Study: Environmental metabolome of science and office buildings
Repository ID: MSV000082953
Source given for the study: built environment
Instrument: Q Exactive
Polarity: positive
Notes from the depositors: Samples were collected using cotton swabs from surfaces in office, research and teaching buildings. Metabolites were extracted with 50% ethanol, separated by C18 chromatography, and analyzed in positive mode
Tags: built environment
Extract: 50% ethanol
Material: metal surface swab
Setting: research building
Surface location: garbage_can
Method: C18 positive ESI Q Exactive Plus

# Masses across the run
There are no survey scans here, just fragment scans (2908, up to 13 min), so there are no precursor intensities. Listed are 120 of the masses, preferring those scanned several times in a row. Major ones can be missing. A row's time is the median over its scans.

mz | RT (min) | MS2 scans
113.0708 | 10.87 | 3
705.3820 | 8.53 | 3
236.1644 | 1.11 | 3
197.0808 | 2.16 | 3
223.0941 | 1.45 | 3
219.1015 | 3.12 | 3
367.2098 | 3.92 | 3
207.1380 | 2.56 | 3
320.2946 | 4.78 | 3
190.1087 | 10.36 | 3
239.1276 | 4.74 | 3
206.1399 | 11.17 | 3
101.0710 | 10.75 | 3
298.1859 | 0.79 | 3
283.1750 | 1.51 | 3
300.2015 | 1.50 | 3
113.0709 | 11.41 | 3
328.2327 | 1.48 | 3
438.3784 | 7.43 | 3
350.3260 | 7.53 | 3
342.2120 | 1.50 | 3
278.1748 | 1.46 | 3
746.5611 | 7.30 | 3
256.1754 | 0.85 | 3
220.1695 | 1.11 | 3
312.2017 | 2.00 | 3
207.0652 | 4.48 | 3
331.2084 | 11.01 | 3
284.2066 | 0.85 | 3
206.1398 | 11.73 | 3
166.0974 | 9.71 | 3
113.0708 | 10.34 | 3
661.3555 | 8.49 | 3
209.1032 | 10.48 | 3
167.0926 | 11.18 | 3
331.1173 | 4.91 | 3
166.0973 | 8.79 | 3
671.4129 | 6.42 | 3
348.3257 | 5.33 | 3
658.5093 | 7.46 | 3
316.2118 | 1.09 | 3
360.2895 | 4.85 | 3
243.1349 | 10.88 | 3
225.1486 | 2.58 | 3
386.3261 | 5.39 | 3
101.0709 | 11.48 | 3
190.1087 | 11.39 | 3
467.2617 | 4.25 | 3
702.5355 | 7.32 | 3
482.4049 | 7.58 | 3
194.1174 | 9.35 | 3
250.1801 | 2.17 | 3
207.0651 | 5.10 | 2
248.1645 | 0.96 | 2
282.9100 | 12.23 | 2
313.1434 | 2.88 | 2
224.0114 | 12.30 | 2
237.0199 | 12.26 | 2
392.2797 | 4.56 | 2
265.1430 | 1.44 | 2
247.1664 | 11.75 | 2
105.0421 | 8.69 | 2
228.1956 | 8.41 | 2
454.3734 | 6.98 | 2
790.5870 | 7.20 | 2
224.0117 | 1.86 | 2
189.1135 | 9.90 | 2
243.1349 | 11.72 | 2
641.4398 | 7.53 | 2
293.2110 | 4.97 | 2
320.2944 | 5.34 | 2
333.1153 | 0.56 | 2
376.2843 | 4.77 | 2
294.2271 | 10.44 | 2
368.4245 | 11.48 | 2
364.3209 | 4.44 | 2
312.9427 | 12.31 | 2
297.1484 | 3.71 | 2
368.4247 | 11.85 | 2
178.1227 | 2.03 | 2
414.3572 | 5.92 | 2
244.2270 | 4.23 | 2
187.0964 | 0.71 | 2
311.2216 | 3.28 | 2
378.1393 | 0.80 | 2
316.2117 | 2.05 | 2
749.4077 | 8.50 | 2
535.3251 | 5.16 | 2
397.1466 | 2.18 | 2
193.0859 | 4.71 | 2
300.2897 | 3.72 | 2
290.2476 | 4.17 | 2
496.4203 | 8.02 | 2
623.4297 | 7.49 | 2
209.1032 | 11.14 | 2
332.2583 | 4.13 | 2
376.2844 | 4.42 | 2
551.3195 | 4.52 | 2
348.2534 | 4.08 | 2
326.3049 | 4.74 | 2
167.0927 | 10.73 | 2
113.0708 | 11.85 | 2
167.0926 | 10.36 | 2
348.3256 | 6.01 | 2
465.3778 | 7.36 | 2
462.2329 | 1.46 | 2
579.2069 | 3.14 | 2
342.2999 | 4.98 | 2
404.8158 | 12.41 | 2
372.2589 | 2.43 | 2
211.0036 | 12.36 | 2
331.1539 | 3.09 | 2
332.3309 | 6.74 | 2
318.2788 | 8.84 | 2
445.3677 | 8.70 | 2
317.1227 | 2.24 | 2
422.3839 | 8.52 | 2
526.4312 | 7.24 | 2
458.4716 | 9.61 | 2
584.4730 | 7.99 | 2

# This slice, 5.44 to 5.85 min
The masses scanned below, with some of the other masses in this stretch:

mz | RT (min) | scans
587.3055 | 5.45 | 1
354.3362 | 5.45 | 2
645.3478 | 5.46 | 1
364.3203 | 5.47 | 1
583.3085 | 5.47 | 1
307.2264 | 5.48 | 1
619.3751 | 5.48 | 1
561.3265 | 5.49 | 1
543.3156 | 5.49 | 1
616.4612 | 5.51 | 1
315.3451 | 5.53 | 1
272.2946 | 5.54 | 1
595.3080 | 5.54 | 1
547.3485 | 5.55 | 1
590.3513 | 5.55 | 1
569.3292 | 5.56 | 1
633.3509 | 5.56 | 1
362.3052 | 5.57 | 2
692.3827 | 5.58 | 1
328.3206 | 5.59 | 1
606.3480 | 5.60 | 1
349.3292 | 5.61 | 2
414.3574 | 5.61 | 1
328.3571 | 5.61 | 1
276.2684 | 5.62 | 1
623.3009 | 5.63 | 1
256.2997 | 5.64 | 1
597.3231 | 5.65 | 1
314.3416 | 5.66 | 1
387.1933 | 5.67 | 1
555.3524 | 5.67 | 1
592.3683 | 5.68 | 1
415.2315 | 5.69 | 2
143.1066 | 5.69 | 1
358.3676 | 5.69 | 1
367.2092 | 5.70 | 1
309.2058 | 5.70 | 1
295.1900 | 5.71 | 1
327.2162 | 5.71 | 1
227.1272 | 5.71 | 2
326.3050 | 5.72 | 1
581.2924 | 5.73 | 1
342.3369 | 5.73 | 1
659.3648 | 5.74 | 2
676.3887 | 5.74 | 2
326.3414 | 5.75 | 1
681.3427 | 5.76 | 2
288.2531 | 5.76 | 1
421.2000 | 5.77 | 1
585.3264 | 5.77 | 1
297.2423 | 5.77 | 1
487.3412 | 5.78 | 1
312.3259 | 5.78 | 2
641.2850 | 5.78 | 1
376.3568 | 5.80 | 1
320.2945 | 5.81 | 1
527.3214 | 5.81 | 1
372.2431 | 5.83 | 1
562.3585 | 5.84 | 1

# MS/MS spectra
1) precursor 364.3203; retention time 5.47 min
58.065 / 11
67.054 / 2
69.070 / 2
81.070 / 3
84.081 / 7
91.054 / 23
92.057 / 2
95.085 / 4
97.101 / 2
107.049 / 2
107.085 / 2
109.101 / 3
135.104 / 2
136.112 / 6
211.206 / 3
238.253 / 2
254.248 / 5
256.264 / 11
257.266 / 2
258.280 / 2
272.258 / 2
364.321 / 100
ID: Ion formula C23H42NO2+; adduct and structure open. Likely class: Benzene and substituted derivatives.
Peaks: 58.065: C3H8N+; 67.054: C5H7+; 69.070: C5H9+; 81.070: C6H9+; 84.081: C5H10N+; 91.054: C7H7+; 95.085: C7H11+; 97.101: C7H13+; 107.049: C7H7O+; 107.085: C8H11+; 109.101: C8H13+; 136.112: C9H14N+; 211.206: C14H27O+; 238.253: C16H32N+; 254.248: C16H32NO+; 256.264: C16H34NO+; 258.280: C16H36NO+; 272.258: C16H34NO2+ (loss of C7H8); 364.321: C23H42NO2+ precursor

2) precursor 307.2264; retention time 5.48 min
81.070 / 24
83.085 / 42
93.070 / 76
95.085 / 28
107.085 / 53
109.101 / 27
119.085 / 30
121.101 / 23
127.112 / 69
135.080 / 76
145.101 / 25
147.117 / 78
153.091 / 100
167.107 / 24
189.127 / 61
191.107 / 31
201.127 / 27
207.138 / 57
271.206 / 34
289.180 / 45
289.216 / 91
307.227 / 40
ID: Ion formula C19H31O3+; adduct and structure open.
Peaks: 81.070: C6H9+; 83.085: C6H11+; 93.070: C7H9+; 95.085: C7H11+; 107.085: C8H11+; 109.101: C8H13+; 119.085: C9H11+; 121.101: C9H13+; 127.112: C8H15O+; 135.080: C9H11O+; 145.101: C11H13+; 147.117: C11H15+; 153.091: C9H13O2+; 167.107: C10H15O2+; 189.127: C13H17O+; 191.107: C12H15O2+; 207.138: C13H19O2+; 271.206: C19H27O+ (loss of 2 H2O); 289.216: C19H29O2+ (loss of H2O); 307.227: C19H31O3+ precursor

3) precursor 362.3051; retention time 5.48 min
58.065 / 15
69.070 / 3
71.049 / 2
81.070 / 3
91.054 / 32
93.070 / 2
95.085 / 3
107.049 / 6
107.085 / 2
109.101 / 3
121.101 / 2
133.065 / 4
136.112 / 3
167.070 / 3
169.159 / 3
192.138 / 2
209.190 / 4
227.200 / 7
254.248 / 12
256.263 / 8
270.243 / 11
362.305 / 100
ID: Ion formula C23H40NO2+; adduct and structure open.
Peaks: 58.065: C3H8N+; 69.070: C5H9+; 71.049: C4H7O+; 81.070: C6H9+; 91.054: C7H7+; 93.070: C7H9+; 95.085: C7H11+; 107.049: C7H7O+; 107.085: C8H11+; 109.101: C8H13+; 121.101: C9H13+; 133.065: C9H9O+; 136.112: C9H14N+; 169.159: C11H21O+; 192.138: C12H18NO+; 209.190: C14H25O+; 227.200: C14H27O2+; 254.248: C16H32NO+; 256.263: C16H34NO+; 270.243: C16H32NO2+ (loss of C7H8); 362.305: C23H40NO2+ precursor

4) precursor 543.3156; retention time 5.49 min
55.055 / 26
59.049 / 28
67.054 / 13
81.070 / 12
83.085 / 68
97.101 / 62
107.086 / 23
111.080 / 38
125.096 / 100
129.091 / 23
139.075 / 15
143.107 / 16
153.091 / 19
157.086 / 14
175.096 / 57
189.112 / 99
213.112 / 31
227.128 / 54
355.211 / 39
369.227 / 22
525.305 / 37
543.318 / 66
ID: Best ion formula, uncertain: C28H47O10+.
Peaks: 55.055: C4H7+; 59.049: C3H7O+; 67.054: C5H7+; 81.070: C6H9+; 83.085: C6H11+; 97.101: C7H13+; 107.086: C8H11+; 111.080: C7H11O+; 125.096: C8H13O+; 129.091: C7H13O2+; 139.075: C8H11O2+; 143.107: C8H15O2+; 153.091: C9H13O2+; 157.086: C8H13O3+; 175.096: C8H15O4+; 189.112: C9H17O4+; 213.112: C11H17O4+; 227.128: C12H19O4+; 355.211: C19H31O6+; 369.227: C20H33O6+; 525.305: C28H45O9+ (loss of H2O); 543.318: C28H47O10+ precursor

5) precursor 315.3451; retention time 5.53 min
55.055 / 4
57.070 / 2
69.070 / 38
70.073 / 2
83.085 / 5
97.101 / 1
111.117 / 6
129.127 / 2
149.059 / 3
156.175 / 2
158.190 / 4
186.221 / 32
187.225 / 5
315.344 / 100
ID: Best ion formula, uncertain: C20H44NO+. What was isolated is the M+1 isotope of that ion.

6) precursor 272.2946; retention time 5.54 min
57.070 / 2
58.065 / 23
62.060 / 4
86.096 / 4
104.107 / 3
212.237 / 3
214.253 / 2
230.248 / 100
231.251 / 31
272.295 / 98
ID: C17H38NO+; most likely C17H38NO as [M]+. No structure assigned. Likely class: Organonitrogen compounds.
Peaks: 58.065: C3H8N+; 230.248: C14H32NO+ (loss of C3H6); 272.295: C17H38NO+ precursor

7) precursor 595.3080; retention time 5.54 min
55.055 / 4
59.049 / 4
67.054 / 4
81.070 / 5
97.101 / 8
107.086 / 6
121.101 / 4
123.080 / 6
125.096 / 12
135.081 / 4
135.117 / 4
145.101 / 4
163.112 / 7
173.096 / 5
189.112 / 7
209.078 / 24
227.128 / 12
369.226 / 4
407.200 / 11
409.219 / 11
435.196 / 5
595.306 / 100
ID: Best ion formula, uncertain: C29H48NaO11+. Another ion of the same compound would help confirm this.
Peaks: 55.055: C4H7+; 59.049: C3H7O+; 67.054: C5H7+; 81.070: C6H9+; 97.101: C7H13+; 107.086: C8H11+; 121.101: C9H13+; 123.080: C8H11O+; 125.096: C8H13O+; 135.081: C9H11O+; 135.117: C10H15+; 145.101: C11H13+; 163.112: C11H15O+; 173.096: C12H13O+; 189.112: C9H17O4+; 209.078: C9H14NaO4+; 227.128: C12H19O4+; 369.226: C20H33O6+; 409.219: C20H34NaO7+; 595.306: C29H48NaO11+ precursor

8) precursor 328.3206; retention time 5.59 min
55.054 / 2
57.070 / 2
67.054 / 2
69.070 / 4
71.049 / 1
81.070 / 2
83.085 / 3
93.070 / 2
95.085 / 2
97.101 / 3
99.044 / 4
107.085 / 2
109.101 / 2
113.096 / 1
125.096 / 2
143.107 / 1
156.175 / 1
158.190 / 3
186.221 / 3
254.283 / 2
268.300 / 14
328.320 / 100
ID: Best ion formula, uncertain: C20H42NO2+.
Peaks: 55.054: C4H7+; 57.070: C4H9+; 67.054: C5H7+; 69.070: C5H9+; 71.049: C4H7O+; 81.070: C6H9+; 83.085: C6H11+; 93.070: C7H9+; 95.085: C7H11+; 97.101: C7H13+; 99.044: C5H7O2+; 107.085: C8H11+; 109.101: C8H13+; 113.096: C7H13O+; 125.096: C8H13O+; 143.107: C8H15O2+; 156.175: C10H22N+; 158.190: C10H24N+; 186.221: C12H28N+; 254.283: C17H36N+ (loss of C3H6O2); 268.300: C18H38N+ (loss of C2H4O2); 328.320: C20H42NO2+ precursor

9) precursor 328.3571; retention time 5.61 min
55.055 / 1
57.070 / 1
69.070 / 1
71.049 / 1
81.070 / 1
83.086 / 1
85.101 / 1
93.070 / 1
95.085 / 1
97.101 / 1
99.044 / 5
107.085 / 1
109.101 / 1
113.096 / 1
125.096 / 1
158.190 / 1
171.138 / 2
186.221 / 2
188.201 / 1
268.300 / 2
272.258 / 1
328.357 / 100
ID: Low-mass fragments fit 158.190 C10H24N+, 125.096 C8H13O+, 113.096 C7H13O+, 109.101 C8H13+, 107.085 C8H11+, 99.044 C5H7O2+, 97.101 C7H13+, 95.085 C7H11+, 93.070 C7H9+, 85.101 C6H13+, 83.086 C6H11+, 81.070 C6H9+, 71.049 C4H7O+, 69.070 C5H9+, 57.070 C4H9+, 55.055 C4H7+.

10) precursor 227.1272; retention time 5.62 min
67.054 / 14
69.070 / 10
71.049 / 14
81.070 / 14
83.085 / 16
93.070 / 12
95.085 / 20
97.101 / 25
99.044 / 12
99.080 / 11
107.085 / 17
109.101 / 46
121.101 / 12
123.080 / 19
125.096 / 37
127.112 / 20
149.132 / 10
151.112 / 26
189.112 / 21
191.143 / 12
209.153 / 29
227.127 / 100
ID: Ion formula C12H19O4+; adduct and structure open. Possibly formed in the source.
Peaks: 67.054: C5H7+; 69.070: C5H9+; 71.049: C4H7O+; 81.070: C6H9+; 83.085: C6H11+; 93.070: C7H9+; 95.085: C7H11+; 97.101: C7H13+; 99.044: C5H7O2+; 99.080: C6H11O+; 107.085: C8H11+; 109.101: C8H13+; 121.101: C9H13+; 123.080: C8H11O+; 125.096: C8H13O+; 127.112: C8H15O+; 149.132: C11H17+ (loss of CH2O4); 151.112: C10H15O+ (loss of C2H4O3); 189.112: C9H17O4+ (loss of C3H2); 227.127: C12H19O4+ precursor

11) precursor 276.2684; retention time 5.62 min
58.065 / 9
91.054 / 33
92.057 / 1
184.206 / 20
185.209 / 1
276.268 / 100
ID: Ion formula C19H34N+; adduct and structure open. Likely class: Benzene and substituted derivatives.
Peaks: 58.065: C3H8N+; 91.054: C7H7+; 184.206: C12H26N+ (loss of C7H8); 276.268: C19H34N+ precursor

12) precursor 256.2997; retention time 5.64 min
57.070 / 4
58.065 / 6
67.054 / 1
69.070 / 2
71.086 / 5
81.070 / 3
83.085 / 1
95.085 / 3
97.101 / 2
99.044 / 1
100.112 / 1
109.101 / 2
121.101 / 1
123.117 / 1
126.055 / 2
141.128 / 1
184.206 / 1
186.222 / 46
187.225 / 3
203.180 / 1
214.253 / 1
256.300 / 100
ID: Ion formula C17H38N+; adduct and structure open. Likely class: Organonitrogen compounds.
Peaks: 57.070: C4H9+; 58.065: C3H8N+; 71.086: C5H11+; 97.101: C7H13+; 186.222: C12H28N+ (loss of C5H10); 256.300: C17H38N+ precursor

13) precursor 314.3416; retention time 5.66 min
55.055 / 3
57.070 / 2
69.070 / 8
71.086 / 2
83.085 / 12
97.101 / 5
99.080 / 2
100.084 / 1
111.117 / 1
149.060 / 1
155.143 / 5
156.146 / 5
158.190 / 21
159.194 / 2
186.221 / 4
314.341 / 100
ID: C20H44NO+; most likely C20H43NO as [M+H]+. No structure assigned.
Peaks: 55.055: C4H7+; 57.070: C4H9+; 69.070: C5H9+; 71.086: C5H11+; 83.085: C6H11+; 97.101: C7H13+; 99.080: C6H11O+; 111.117: C8H15+; 155.143: C10H19O+; 158.190: C10H24N+; 186.221: C12H28N+; 314.341: C20H44NO+ precursor

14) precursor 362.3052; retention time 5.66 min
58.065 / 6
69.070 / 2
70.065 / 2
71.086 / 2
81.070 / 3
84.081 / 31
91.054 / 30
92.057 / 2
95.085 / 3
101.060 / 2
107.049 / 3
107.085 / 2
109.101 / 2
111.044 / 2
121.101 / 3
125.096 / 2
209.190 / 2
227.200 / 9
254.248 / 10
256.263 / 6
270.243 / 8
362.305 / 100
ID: Ion formula C23H40NO2+; adduct and structure open. Likely class: Benzene and substituted derivatives.
Peaks: 58.065: C3H8N+; 69.070: C5H9+; 70.065: C4H8N+; 71.086: C5H11+; 81.070: C6H9+; 84.081: C5H10N+; 91.054: C7H7+; 95.085: C7H11+; 101.060: C5H9O2+; 107.049: C7H7O+; 107.085: C8H11+; 109.101: C8H13+; 111.044: C6H7O2+; 121.101: C9H13+; 125.096: C8H13O+; 209.190: C14H25O+; 227.200: C14H27O2+; 254.248: C16H32NO+; 256.263: C16H34NO+; 270.243: C16H32NO2+ (loss of C7H8); 362.305: C23H40NO2+ precursor

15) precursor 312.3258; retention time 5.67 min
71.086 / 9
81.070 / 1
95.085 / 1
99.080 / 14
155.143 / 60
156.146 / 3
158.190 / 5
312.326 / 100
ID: Ion formula C20H42NO+; adduct and structure open.
Peaks: 71.086: C5H11+; 99.080: C6H11O+; 155.143: C10H19O+; 158.190: C10H24N+; 312.326: C20H42NO+ precursor

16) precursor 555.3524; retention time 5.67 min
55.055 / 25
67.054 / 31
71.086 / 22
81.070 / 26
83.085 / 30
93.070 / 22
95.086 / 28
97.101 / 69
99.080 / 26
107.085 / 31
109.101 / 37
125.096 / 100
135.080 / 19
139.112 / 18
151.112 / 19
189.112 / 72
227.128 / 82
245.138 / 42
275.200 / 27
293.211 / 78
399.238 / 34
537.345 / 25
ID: Best ion formula, uncertain: C30H51O9+.
Peaks: 55.055: C4H7+; 67.054: C5H7+; 71.086: C5H11+; 81.070: C6H9+; 83.085: C6H11+; 93.070: C7H9+; 95.086: C7H11+; 97.101: C7H13+; 99.080: C6H11O+; 107.085: C8H11+; 109.101: C8H13+; 125.096: C8H13O+; 135.080: C9H11O+; 139.112: C9H15O+; 151.112: C10H15O+; 189.112: C9H17O4+; 227.128: C12H19O4+; 245.138: C12H21O5+; 275.200: C18H27O2+; 293.211: C18H29O3+; 399.238: C21H35O7+

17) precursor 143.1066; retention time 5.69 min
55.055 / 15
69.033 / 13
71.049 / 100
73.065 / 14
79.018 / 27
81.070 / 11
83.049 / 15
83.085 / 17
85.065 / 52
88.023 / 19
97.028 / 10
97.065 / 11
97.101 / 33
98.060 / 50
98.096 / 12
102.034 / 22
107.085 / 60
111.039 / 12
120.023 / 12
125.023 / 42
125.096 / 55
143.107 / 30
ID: Ion formula C8H15O2+; adduct and structure open.
Peaks: 55.055: C4H7+ (loss of C4H8O2); 69.033: C4H5O+ (loss of C4H10O); 71.049: C4H7O+ (loss of C4H8O); 73.065: C4H9O+ (loss of C4H6O); 81.070: C6H9+ (loss of C2H6O2); 83.049: C5H7O+ (loss of C3H8O); 83.085: C6H11+ (loss of C2H4O2); 85.065: C5H9O+ (loss of C3H6O); 97.065: C6H9O+ (loss of C2H6O); 97.101: C7H13+ (loss of CH2O2); 107.085: C8H11+ (loss of 2 H2O); 125.096: C8H13O+ (loss of H2O); 143.107: C8H15O2+ precursor

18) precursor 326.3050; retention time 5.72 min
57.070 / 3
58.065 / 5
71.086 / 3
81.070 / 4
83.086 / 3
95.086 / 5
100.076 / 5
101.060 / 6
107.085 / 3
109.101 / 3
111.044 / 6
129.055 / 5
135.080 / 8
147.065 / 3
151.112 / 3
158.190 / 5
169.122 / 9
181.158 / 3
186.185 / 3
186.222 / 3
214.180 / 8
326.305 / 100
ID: Best ion formula, uncertain: C20H40NO2+.
Peaks: 57.070: C4H9+; 58.065: C3H8N+; 71.086: C5H11+; 81.070: C6H9+; 83.086: C6H11+; 95.086: C7H11+; 100.076: C5H10NO+; 101.060: C5H9O2+; 107.085: C8H11+; 109.101: C8H13+; 111.044: C6H7O2+; 135.080: C9H11O+; 151.112: C10H15O+; 158.190: C10H24N+; 169.122: C10H17O2+; 181.158: C12H21O+; 186.185: C11H24NO+; 186.222: C12H28N+; 214.180: C12H24NO2+; 326.305: C20H40NO2+ precursor
Chance of each structure for C20H36O2 [M+NH4]+: Sclareol, C=CC(C)(O)CCC1C(C)(O)CCC2C(C)(C)CCCC21C, p=25%; Labd-13-ene-8,15-diol, CC(=CCO)CCC1C(C)(O)CCC2C(C)(C)CCCC21C, p=3%; not listed, p=72%

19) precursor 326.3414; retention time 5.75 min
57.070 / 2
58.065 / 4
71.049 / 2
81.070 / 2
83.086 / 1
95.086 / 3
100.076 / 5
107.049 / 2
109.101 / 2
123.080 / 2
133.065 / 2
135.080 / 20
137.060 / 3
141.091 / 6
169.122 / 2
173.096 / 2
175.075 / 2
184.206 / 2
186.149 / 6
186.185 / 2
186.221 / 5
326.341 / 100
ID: Best ion formula, uncertain: C21H44NO+. The call may need more than this one scan.

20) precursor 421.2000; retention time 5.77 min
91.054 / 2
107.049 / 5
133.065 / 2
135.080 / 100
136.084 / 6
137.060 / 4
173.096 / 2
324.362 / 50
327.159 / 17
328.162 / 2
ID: Low-mass fragments fit 135.080 C9H11O+, 107.049 C7H7O+.

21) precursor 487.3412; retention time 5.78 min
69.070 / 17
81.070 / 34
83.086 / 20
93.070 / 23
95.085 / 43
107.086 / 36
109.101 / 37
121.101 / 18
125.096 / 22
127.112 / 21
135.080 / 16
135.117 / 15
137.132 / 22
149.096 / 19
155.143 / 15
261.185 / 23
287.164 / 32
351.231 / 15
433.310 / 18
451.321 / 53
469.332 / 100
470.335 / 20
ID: Ion formula C30H47O5+; adduct and structure open. Likely class: Prenol lipids.
Peaks: 69.070: C5H9+; 81.070: C6H9+; 83.086: C6H11+; 93.070: C7H9+; 95.085: C7H11+; 107.086: C8H11+; 109.101: C8H13+; 121.101: C9H13+; 125.096: C8H13O+; 127.112: C8H15O+; 135.080: C9H11O+; 135.117: C10H15+; 137.132: C10H17+; 149.096: C10H13O+; 155.143: C10H19O+; 261.185: C17H25O2+; 287.164: C18H23O3+; 433.310: C30H41O2+ (loss of 3 H2O); 451.321: C30H43O3+ (loss of 2 H2O); 469.332: C30H45O4+ (loss of H2O)

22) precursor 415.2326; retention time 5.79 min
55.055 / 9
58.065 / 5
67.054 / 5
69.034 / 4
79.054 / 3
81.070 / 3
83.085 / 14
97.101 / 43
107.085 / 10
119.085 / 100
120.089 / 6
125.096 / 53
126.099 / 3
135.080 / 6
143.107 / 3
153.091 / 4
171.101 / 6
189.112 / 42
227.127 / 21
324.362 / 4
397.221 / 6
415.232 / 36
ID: Ion formula C21H35O8+; adduct and structure open.
Peaks: 55.055: C4H7+; 67.054: C5H7+; 83.085: C6H11+; 97.101: C7H13+; 107.085: C8H11+; 119.085: C9H11+; 125.096: C8H13O+; 135.080: C9H11O+; 171.101: C9H15O3+; 189.112: C9H17O4+; 227.127: C12H19O4+; 397.221: C21H33O7+ (loss of H2O); 415.232: C21H35O8+ precursor

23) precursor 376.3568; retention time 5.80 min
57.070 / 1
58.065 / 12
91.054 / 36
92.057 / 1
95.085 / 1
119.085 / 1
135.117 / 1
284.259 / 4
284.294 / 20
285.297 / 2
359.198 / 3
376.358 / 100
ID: C25H46NO+; most likely C25H46NO as [M]+. No structure assigned. Likely class: Benzene and substituted derivatives.
Peaks: 58.065: C3H8N+; 91.054: C7H7+; 284.294: C18H38NO+ (loss of C7H8); 376.358: C25H46NO+ precursor
Chance of each structure for C25H46NO [M]+: C[N+](C)(CCCCCCCCCCCCCCCCO)Cc1ccccc1 (in silico), p=18%; not listed, p=82%

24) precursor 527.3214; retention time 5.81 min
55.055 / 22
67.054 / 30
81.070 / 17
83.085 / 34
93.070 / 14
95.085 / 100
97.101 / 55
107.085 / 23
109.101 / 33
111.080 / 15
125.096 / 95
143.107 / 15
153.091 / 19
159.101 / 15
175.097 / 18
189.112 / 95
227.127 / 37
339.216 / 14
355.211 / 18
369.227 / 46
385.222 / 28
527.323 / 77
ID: The ion is best explained as C28H47O9+.
Peaks: 55.055: C4H7+; 67.054: C5H7+; 81.070: C6H9+; 83.085: C6H11+; 93.070: C7H9+; 95.085: C7H11+; 97.101: C7H13+; 107.085: C8H11+; 109.101: C8H13+; 111.080: C7H11O+; 125.096: C8H13O+; 143.107: C8H15O2+; 153.091: C9H13O2+; 159.101: C8H15O3+; 175.097: C8H15O4+; 189.112: C9H17O4+; 227.127: C12H19O4+; 339.216: C19H31O5+; 355.211: C19H31O6+; 369.227: C20H33O6+; 385.222: C20H33O7+; 527.323: C28H47O9+ precursor

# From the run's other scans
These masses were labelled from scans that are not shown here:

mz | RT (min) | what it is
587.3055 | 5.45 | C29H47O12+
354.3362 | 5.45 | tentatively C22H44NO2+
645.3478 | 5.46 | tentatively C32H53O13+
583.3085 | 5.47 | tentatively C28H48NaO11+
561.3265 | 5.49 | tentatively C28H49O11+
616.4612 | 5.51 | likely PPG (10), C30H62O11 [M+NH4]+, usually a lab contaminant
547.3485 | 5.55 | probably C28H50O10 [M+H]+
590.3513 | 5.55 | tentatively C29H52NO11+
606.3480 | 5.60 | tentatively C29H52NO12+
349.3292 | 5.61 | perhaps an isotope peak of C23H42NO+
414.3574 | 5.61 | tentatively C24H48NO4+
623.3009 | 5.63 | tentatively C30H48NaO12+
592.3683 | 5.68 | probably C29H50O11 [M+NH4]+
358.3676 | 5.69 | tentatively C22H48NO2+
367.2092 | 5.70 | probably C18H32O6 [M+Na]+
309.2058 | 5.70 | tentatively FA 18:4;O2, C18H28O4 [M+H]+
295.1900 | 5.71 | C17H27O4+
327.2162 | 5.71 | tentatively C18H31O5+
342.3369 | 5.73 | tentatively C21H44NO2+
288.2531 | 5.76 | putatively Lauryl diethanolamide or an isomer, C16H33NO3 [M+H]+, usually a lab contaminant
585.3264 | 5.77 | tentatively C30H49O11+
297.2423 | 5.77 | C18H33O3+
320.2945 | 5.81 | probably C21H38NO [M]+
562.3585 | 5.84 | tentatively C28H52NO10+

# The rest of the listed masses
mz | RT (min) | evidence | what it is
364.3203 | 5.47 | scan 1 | C23H42NO2+
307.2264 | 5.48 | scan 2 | C19H31O3+
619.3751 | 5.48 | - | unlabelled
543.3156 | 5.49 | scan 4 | tentatively C28H47O10+
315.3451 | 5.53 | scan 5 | perhaps an isotope peak of C20H44NO+
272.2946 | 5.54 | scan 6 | probably C17H38NO [M]+
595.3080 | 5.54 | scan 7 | tentatively C29H48NaO11+
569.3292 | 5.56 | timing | probably [M+Na]+ of the molecule that gives 547.3485 (C28H50O10)
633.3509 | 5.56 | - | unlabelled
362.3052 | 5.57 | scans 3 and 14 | C23H40NO2+
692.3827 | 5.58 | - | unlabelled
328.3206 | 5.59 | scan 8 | tentatively C20H42NO2+
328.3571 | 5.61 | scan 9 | unlabelled
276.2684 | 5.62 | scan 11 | C19H34N+
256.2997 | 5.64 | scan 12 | C17H38N+
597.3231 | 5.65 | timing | probably [M+Na]+ of the molecule that gives 592.3683 (C29H50O11)
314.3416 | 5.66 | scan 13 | probably C20H43NO [M+H]+
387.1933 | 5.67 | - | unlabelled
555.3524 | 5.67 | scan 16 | tentatively C30H51O9+
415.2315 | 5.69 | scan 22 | C21H35O8+
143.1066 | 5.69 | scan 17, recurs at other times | C8H15O2+ (perhaps background, or a peak's tail)
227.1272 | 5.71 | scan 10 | C12H19O4+
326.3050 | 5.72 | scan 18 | tentatively C20H40NO2+
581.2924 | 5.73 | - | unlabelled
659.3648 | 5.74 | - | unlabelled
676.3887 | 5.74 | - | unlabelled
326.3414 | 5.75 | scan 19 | tentatively C21H44NO+
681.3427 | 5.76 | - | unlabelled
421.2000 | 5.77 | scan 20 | unlabelled
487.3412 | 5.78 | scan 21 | C30H47O5+
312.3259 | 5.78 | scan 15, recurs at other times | C20H42NO+ (perhaps background, or a peak's tail)
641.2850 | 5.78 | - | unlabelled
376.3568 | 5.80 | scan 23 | probably C25H46NO [M]+
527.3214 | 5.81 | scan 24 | C28H47O9+
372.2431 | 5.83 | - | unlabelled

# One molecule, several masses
- At 5.55 min, 2 masses probably come from one molecule, C28H50O10: 547.3485 [M+H]+ and 569.3292 [M+Na]+.
- At 5.68 min, 2 masses probably come from one molecule, C29H50O11: 592.3683 [M+NH4]+ and 597.3231 [M+Na]+.